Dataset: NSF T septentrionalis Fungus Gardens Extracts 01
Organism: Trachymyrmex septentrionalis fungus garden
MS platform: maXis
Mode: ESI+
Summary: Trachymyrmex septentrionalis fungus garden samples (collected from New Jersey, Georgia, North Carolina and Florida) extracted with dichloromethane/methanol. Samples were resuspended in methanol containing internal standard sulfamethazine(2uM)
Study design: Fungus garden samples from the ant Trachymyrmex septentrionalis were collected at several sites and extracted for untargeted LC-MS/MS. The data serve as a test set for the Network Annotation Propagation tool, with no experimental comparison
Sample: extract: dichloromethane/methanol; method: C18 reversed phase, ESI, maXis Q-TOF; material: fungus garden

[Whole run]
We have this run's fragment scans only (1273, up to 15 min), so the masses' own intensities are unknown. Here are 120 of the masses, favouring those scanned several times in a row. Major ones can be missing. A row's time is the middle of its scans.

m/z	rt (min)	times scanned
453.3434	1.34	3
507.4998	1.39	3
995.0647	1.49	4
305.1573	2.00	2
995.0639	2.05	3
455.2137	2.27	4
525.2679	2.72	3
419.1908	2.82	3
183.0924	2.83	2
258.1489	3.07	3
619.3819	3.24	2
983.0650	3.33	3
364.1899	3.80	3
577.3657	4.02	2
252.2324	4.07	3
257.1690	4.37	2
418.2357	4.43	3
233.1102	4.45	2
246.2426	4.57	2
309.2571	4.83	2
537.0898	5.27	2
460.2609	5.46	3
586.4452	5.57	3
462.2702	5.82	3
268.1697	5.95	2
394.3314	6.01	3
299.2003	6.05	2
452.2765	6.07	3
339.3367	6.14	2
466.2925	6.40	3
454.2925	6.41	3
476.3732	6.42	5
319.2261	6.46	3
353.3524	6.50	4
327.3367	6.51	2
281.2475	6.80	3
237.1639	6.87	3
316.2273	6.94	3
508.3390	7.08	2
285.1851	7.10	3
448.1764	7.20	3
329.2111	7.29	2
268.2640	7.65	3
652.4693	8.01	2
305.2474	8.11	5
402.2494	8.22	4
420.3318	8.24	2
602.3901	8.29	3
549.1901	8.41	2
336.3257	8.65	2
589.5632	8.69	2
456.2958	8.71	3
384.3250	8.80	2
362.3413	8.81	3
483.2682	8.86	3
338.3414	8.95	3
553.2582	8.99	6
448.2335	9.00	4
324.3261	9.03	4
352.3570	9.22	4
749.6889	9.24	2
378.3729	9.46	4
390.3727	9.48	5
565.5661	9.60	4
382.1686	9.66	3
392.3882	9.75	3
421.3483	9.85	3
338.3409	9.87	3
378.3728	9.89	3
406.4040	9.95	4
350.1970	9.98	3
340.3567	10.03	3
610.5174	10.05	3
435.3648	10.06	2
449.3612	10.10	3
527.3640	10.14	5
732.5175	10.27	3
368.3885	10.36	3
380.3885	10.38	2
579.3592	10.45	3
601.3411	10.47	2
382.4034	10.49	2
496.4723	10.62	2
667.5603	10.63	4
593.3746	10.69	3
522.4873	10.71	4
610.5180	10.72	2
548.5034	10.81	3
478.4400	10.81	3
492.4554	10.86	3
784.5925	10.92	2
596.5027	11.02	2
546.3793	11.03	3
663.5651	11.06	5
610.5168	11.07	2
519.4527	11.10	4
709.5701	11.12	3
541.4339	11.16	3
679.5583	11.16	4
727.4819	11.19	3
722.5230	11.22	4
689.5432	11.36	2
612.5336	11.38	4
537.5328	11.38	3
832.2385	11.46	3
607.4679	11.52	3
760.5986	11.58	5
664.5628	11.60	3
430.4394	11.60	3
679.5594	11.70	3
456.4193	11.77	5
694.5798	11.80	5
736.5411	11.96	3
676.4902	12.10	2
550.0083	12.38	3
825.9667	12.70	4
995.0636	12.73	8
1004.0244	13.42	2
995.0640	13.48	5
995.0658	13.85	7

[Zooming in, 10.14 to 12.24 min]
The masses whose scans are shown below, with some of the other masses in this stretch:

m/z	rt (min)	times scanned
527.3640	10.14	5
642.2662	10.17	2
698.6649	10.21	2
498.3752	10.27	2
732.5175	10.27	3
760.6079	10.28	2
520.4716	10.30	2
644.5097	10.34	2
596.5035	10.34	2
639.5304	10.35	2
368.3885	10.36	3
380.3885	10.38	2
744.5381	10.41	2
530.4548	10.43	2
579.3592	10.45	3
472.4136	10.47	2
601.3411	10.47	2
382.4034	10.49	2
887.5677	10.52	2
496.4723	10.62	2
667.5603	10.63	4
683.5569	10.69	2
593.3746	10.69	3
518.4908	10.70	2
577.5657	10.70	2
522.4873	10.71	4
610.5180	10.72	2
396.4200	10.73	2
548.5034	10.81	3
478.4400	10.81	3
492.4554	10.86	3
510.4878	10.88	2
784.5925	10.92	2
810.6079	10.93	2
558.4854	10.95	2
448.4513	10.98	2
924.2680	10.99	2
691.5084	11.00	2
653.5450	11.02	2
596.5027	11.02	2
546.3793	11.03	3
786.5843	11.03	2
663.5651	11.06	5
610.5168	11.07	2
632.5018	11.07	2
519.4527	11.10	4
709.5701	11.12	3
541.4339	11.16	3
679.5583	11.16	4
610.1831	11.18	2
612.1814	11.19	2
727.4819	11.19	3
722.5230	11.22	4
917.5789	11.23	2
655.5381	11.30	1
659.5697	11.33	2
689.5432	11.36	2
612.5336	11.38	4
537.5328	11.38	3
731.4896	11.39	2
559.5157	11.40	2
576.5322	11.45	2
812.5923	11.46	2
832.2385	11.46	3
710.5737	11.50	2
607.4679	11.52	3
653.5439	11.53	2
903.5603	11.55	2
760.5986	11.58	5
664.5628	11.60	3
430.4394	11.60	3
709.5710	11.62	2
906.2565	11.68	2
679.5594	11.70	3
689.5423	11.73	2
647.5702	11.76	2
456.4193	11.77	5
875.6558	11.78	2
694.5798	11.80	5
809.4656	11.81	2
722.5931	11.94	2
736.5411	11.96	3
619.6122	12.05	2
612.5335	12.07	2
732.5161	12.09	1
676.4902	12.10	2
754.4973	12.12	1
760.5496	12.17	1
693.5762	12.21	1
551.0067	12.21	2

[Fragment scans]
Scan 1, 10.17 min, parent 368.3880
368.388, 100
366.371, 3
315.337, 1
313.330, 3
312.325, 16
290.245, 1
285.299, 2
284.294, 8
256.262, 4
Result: Composition C24H50NO+; not identified further.
Annotated peaks: m/z 256.262 C16H34NO+; m/z 284.294 C18H38NO+ (loss of C6H12); m/z 312.325 C20H42NO+ (loss of C4H8); m/z 368.388 precursor

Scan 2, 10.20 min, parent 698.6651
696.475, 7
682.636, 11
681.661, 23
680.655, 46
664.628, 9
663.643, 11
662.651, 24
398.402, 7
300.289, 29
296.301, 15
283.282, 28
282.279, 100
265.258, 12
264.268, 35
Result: Likely formula C43H87NO5 ([M+H]+, ion C43H88NO5+). A better scan would help confirm this.
Annotated peaks: m/z 264.268 C18H34N+; m/z 282.279 C18H36NO+; m/z 300.289 C18H38NO2+; m/z 680.655 C43H86NO4+ (loss of H2O); m/z 682.636 C42H84NO5+ (loss of CH4)

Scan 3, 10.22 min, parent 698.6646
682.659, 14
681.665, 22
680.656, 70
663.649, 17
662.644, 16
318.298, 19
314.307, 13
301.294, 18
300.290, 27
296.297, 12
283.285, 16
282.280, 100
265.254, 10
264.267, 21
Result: Likely formula C43H87NO5 ([M+H]+, ion C43H88NO5+).
Annotated peaks: m/z 264.267 C18H34N+; m/z 282.280 C18H36NO+; m/z 300.290 C18H38NO2+; m/z 662.644 C43H84NO3+ (loss of 2 H2O); m/z 680.656 C43H86NO4+ (loss of H2O)

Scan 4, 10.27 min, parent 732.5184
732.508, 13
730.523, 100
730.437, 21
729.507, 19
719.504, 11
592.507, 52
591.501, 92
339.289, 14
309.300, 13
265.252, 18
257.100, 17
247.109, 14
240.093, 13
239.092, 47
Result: Ion formula probably C39H75NO9P+. A better scan would help confirm this.

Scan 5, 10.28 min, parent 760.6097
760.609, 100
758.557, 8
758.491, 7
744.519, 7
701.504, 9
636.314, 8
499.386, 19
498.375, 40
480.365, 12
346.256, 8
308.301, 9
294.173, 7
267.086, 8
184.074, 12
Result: No confident formula. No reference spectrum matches.

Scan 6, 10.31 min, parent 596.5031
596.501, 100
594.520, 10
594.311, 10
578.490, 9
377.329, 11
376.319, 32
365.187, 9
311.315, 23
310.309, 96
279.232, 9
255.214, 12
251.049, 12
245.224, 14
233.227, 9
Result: Candidate ion formulas, none certain: C39H66NO3+, score 0.80. If right, neutral C39H65NO3, [M+H]+. If C39H66NO3+: peaks explained: 578.490 C39H64NO2+, 376.319 C24H42NO2+, 310.309 C20H40NO+, 279.232 C18H31O2+. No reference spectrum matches.

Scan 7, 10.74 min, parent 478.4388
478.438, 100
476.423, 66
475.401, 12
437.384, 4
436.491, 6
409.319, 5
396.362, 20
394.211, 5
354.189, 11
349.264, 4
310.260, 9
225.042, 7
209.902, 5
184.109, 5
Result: Candidate ion formulas, none certain: C34H56N+, score 0.08. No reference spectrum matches.

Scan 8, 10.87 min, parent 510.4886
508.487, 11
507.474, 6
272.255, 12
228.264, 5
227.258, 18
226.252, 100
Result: Candidate ion formulas, none certain: C32H64NO3+, score 0.30. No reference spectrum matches.

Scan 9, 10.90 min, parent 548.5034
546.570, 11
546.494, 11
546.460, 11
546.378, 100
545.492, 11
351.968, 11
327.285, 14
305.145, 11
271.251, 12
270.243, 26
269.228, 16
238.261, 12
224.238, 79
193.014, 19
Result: Ion formula probably C35H66NO3+. A better scan would help confirm this.

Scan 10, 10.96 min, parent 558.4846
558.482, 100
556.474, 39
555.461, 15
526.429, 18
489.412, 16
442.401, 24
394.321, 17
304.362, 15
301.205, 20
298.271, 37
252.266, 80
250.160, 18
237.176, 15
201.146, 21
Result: Composition C34H65NNaO3+; not identified further. This ion alone may not settle the call.

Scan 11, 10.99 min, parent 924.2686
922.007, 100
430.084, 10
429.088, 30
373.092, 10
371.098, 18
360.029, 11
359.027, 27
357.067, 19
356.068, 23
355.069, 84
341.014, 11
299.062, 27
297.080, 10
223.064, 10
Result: Likely siloxane background ion.

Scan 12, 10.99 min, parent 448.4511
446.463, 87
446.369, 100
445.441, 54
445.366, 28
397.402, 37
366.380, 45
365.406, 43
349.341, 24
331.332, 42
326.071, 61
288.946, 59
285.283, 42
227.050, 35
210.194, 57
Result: Ion formula probably C30H58NO+. A better scan would help confirm this.

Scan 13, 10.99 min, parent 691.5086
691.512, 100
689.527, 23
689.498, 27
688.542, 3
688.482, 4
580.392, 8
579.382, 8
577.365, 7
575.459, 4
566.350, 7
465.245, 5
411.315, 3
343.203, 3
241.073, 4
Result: Ion formula probably C39H72NaO8+. This ion alone may not settle the call.

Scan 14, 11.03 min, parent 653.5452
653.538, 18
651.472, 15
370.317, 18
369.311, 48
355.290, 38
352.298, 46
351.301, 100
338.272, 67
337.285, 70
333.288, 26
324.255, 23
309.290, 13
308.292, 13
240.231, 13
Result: Candidate ion formulas, none certain: C38H73N2O6+, score 0.17. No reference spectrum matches.

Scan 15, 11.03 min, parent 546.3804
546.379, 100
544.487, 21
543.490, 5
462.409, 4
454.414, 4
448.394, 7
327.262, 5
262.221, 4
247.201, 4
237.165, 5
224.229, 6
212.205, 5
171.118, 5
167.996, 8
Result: No confident formula. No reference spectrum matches.

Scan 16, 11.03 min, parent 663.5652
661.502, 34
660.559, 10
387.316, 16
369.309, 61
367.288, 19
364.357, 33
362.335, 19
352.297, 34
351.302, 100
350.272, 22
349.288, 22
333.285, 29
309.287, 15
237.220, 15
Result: Ion formula probably C40H75N2O5+.

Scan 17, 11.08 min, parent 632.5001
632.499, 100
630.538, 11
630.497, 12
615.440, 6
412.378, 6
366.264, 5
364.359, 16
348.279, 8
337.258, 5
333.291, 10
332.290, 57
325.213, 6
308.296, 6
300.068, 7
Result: Ion formula probably C40H67NNaO3+. This ion alone may not settle the call.
Annotated peaks: m/z 308.296 C20H38NO+; m/z 325.213 C20H30NaO2+; m/z 332.290 C20H39NNaO+; m/z 412.378 C25H50NO3+; m/z 632.499 precursor

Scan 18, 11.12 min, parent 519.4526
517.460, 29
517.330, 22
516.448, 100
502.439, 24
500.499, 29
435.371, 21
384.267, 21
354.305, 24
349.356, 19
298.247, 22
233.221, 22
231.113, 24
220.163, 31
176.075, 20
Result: Ion formula probably C30H64O4P+. This ion alone may not settle the call. Some main peaks are unassigned, so the spectrum may be mixed.

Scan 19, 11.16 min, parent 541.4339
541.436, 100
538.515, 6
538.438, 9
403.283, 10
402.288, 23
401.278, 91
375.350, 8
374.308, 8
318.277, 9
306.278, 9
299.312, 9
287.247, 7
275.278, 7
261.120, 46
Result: Ion formula probably C30H63NaO4P+. A better scan would help confirm this.
Annotated peaks: m/z 401.278 C20H43NaO4P+; m/z 541.436 precursor

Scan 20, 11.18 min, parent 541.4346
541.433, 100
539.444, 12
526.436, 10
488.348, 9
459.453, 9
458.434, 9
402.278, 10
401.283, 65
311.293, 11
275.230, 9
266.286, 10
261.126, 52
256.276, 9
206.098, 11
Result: Ion formula probably C30H63NaO4P+. A better scan would help confirm this.

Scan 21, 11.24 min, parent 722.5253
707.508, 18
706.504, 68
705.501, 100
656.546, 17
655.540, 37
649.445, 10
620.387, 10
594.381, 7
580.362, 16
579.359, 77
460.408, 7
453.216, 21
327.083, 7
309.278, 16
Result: Ion formula probably C45H73NO4P+. This ion alone may not settle the call.
Annotated peaks: m/z 579.359 C36H52O4P+; m/z 705.501 C45H70O4P+ (loss of NH3); m/z 706.504 C45H71O4P+•

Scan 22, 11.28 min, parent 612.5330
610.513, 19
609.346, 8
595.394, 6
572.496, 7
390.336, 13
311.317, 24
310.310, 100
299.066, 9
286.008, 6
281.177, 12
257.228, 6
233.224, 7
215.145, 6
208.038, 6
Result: A weak lead: Cer 40:5;O3, C40H71NO4, [M+H-H2O]+.
Annotated peaks: m/z 281.177 C19H23NO+•; m/z 310.310 C20H40NO+; m/z 390.336 C25H44NO2+

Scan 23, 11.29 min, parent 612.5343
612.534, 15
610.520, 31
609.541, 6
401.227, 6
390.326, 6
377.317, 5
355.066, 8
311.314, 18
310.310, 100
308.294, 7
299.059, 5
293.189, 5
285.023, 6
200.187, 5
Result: Likely formula C40H69NO3 ([M+H]+, ion C40H70NO3+).
Annotated peaks: m/z 293.189 C21H25O+; m/z 308.294 C20H38NO+; m/z 310.310 C20H40NO+; m/z 612.534 precursor

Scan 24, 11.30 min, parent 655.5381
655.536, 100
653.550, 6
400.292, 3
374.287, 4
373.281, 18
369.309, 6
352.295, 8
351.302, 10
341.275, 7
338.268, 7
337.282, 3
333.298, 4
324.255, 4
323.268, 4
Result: Ion formula probably C41H71N2O4+. A better scan would help confirm this.

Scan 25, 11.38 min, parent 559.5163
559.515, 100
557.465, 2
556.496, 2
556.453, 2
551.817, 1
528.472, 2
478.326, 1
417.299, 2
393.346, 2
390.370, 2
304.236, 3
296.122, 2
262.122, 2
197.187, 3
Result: Ion formula probably C34H68N2NaO2+. This ion alone may not settle the call.

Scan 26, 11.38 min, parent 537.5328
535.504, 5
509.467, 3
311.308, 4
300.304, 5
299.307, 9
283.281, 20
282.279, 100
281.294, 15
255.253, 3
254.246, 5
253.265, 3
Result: Likely formula C34H68N2O2 ([M+H]+, ion C34H69N2O2+). A better scan would help confirm this.
Annotated peaks: m/z 281.294 C18H37N2+; m/z 282.279 C18H36NO+
Candidates for C34H68N2O2 [M+H]+, with the chance of each: N-[2-(hexadecanoylamino)ethyl]hexadecanamide, CCCCCCCCCCCCCCCC(=O)NCCNC(=O)CCCCCCCCCCCCCCC: 0.45; not listed: 0.55

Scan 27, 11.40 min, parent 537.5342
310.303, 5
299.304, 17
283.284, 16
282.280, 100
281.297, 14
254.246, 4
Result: Tentatively N-[2-(hexadecanoylamino)ethyl]hexadecanamide, CCCCCCCCCCCCCCCC(=O)NCCNC(=O)CCCCCCCCCCCCCCC or a related isomer (C34H68N2O2, [M+H]+). A better scan would help confirm this.
Annotated peaks: m/z 282.280 C18H36NO+; m/z 299.304 C18H39N2O+

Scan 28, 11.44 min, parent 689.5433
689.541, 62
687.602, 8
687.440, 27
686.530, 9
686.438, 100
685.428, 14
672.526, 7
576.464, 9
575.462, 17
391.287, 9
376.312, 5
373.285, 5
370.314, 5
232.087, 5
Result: Ion formula probably C39H74N2NaO6+. This ion alone may not settle the call. Some main peaks are unassigned, so the spectrum may be mixed.

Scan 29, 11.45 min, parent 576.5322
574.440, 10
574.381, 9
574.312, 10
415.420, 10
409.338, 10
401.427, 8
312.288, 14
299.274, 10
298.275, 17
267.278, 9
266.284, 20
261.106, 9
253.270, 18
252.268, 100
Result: Candidate ion formulas, none certain: C37H70NO3+, score 0.18. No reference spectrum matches.

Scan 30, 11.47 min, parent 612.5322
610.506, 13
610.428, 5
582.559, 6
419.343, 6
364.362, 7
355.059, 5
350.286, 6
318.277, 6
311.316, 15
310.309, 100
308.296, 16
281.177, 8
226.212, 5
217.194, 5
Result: Ion formula probably C40H70NO3+. A better scan would help confirm this.
Annotated peaks: m/z 217.194 C16H25+; m/z 310.309 C20H40NO+

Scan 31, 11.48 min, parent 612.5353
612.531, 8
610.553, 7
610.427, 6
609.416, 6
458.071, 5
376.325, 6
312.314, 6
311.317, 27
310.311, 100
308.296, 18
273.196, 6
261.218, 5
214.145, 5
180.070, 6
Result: Ion formula probably C40H70NO3+.
Annotated peaks: m/z 308.296 C20H38NO+; m/z 310.311 C20H40NO+; m/z 612.531 precursor

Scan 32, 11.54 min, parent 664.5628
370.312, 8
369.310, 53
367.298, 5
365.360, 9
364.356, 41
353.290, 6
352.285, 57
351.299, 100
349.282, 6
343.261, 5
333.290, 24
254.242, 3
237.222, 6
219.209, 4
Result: Ion formula probably C39H74N3O5+. This ion alone may not settle the call.
Annotated peaks: m/z 333.290 C21H37N2O+; m/z 351.299 C21H39N2O2+; m/z 352.285 C21H38NO3+; m/z 364.356 C24H46NO+; m/z 369.310 C21H41N2O3+

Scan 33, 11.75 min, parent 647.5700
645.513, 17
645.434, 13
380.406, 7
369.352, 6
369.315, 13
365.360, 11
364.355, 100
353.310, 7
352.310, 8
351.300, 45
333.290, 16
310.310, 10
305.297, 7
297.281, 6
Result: Ion formula probably C40H75N2O4+. A better scan would help confirm this.

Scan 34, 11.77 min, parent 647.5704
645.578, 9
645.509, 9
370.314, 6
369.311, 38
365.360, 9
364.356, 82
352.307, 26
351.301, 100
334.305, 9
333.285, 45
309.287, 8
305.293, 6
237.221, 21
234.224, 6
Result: Ion formula probably C40H75N2O4+.
Annotated peaks: m/z 237.221 C16H29O+; m/z 351.301 C21H39N2O2+; m/z 364.356 C24H46NO+; m/z 369.311 C21H41N2O3+

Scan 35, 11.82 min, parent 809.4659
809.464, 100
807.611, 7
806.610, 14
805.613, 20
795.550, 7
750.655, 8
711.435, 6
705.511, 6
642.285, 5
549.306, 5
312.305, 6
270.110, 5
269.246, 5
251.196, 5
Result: Ion formula probably C41H70NaO14+. A better scan would help confirm this.

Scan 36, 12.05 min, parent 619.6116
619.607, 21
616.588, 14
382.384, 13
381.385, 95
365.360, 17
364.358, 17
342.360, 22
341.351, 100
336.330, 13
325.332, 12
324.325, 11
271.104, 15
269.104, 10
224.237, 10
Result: Ion formula probably C40H79N2O2+. A better scan would help confirm this.
Annotated peaks: m/z 224.237 C15H30N+; m/z 324.325 C21H42NO+; m/z 341.351 C21H45N2O+; m/z 364.358 C24H46NO+; m/z 381.385 C24H49N2O+; m/z 619.607 precursor

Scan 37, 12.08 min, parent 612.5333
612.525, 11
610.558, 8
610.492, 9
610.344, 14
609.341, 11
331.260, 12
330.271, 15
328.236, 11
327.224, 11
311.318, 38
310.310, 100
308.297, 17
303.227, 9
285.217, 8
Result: Ion formula probably C40H70NO3+.
Annotated peaks: m/z 310.310 C20H40NO+

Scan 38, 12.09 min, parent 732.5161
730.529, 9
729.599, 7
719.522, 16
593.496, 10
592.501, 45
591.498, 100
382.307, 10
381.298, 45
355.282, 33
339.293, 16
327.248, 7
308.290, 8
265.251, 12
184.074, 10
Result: Ion formula probably C39H75NO9P+.
Annotated peaks: m/z 184.074 C5H15NO4P+; m/z 265.251 C18H33O+; m/z 339.293 C24H37N+•; m/z 355.282 C21H39O4+; m/z 381.298 C23H41O4+; m/z 382.307 C19H45NO4P+; m/z 591.498 C37H67O5+

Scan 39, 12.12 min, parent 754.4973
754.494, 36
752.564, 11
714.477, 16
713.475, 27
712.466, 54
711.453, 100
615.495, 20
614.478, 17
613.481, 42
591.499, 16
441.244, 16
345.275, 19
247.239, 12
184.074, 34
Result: Ion formula probably C39H74NNaO9P+. This ion alone may not settle the call.
Annotated peaks: m/z 345.275 C21H38NaO2+; m/z 591.499 C37H67O5+; m/z 614.478 C38H64NO5+; m/z 615.495 C37H68NaO5+; m/z 754.494 precursor

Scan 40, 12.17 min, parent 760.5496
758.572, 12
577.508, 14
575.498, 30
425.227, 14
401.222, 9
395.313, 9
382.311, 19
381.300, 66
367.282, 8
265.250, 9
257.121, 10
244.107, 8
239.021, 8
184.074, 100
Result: Ion formula probably C41H79NO9P+.
Annotated peaks: m/z 184.074 C5H15NO4P+; m/z 381.300 C23H41O4+; m/z 382.311 C26H40NO+; m/z 401.222 C24H34O3P+

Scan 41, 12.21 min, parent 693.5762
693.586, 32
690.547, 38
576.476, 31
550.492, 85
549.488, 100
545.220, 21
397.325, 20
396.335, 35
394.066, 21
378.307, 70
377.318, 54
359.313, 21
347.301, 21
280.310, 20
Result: Candidate ion formulas, none certain: C41H77N2O6+, score 0.08. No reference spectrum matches.

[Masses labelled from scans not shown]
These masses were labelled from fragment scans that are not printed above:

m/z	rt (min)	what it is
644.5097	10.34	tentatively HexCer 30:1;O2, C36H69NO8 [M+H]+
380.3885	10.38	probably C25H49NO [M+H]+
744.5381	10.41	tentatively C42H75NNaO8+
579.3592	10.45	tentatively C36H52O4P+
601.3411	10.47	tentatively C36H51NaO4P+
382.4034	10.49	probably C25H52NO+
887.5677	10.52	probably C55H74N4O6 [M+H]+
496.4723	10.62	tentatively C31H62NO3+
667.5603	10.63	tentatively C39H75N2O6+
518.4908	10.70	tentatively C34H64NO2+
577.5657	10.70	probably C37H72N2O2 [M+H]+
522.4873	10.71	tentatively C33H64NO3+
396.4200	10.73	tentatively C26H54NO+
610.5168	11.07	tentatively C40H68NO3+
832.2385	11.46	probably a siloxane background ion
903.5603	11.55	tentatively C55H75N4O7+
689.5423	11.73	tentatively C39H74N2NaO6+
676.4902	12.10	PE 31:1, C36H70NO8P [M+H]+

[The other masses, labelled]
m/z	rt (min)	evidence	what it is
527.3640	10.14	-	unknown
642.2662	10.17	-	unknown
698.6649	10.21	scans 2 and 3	probably C43H87NO5 [M+H]+
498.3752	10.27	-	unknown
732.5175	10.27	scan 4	tentatively C39H75NO9P+
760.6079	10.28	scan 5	unknown
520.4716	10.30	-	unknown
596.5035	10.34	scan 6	unknown
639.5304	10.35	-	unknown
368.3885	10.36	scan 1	C24H50NO+
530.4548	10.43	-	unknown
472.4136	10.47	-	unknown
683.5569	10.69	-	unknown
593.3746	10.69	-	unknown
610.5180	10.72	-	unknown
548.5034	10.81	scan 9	tentatively C35H66NO3+
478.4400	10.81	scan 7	unknown
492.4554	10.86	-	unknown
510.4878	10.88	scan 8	unknown
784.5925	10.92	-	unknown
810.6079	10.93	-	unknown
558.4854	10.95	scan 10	probably C34H65NNaO3+
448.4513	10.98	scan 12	tentatively C30H58NO+
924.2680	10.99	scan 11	probably a siloxane background ion
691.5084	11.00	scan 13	tentatively C39H72NaO8+
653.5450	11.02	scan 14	unknown
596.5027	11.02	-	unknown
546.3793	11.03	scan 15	unknown
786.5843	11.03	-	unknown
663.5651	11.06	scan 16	tentatively C40H75N2O5+
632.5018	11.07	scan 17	tentatively C40H67NNaO3+
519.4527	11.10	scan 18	tentatively C30H64O4P+ (the spectrum may be mixed)
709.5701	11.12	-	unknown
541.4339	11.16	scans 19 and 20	tentatively C30H63NaO4P+
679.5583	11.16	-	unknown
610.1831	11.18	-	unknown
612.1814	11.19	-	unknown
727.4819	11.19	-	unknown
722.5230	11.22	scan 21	tentatively C45H73NO4P+
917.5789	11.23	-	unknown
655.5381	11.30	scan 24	tentatively C41H71N2O4+
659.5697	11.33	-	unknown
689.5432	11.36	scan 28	tentatively C39H74N2NaO6+ (the spectrum may be mixed)
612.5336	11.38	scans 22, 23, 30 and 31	tentatively Cer 40:5;O3, C40H71NO4 [M+H-H2O]+
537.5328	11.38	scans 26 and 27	tentatively N-[2-(hexadecanoylamino)ethyl]hexadecanamide or an isomer, C34H68N2O2 [M+H]+, usually a lab contaminant
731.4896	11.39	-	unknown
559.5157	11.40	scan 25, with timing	probably [M+Na]+ of the molecule that gives 537.5328 (tentatively N-[2-(hexadecanoylamino)ethyl]hexadecanamide or an isomer), usually a lab contaminant
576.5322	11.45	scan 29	unknown
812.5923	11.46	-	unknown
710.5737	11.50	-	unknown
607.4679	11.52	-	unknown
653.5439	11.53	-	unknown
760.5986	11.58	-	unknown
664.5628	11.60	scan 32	tentatively C39H74N3O5+
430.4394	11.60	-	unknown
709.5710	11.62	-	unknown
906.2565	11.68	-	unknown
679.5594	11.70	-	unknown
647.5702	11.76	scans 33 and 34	tentatively C40H75N2O4+
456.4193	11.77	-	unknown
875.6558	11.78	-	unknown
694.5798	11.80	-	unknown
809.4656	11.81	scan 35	tentatively C41H70NaO14+
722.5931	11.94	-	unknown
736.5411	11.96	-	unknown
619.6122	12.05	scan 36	tentatively C40H79N2O2+
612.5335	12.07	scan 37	tentatively C40H70NO3+
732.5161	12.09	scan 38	tentatively C39H75NO9P+
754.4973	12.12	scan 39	tentatively C39H74NNaO9P+
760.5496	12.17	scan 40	tentatively C41H79NO9P+
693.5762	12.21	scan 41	unknown
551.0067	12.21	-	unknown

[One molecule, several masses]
- At 11.38 min, 2 masses probably come from one molecule, tentatively N-[2-(hexadecanoylamino)ethyl]hexadecanamide or an isomer (C34H68N2O2), usually a lab contaminant: 537.5328 [M+H]+ and 559.5157 [M+Na]+.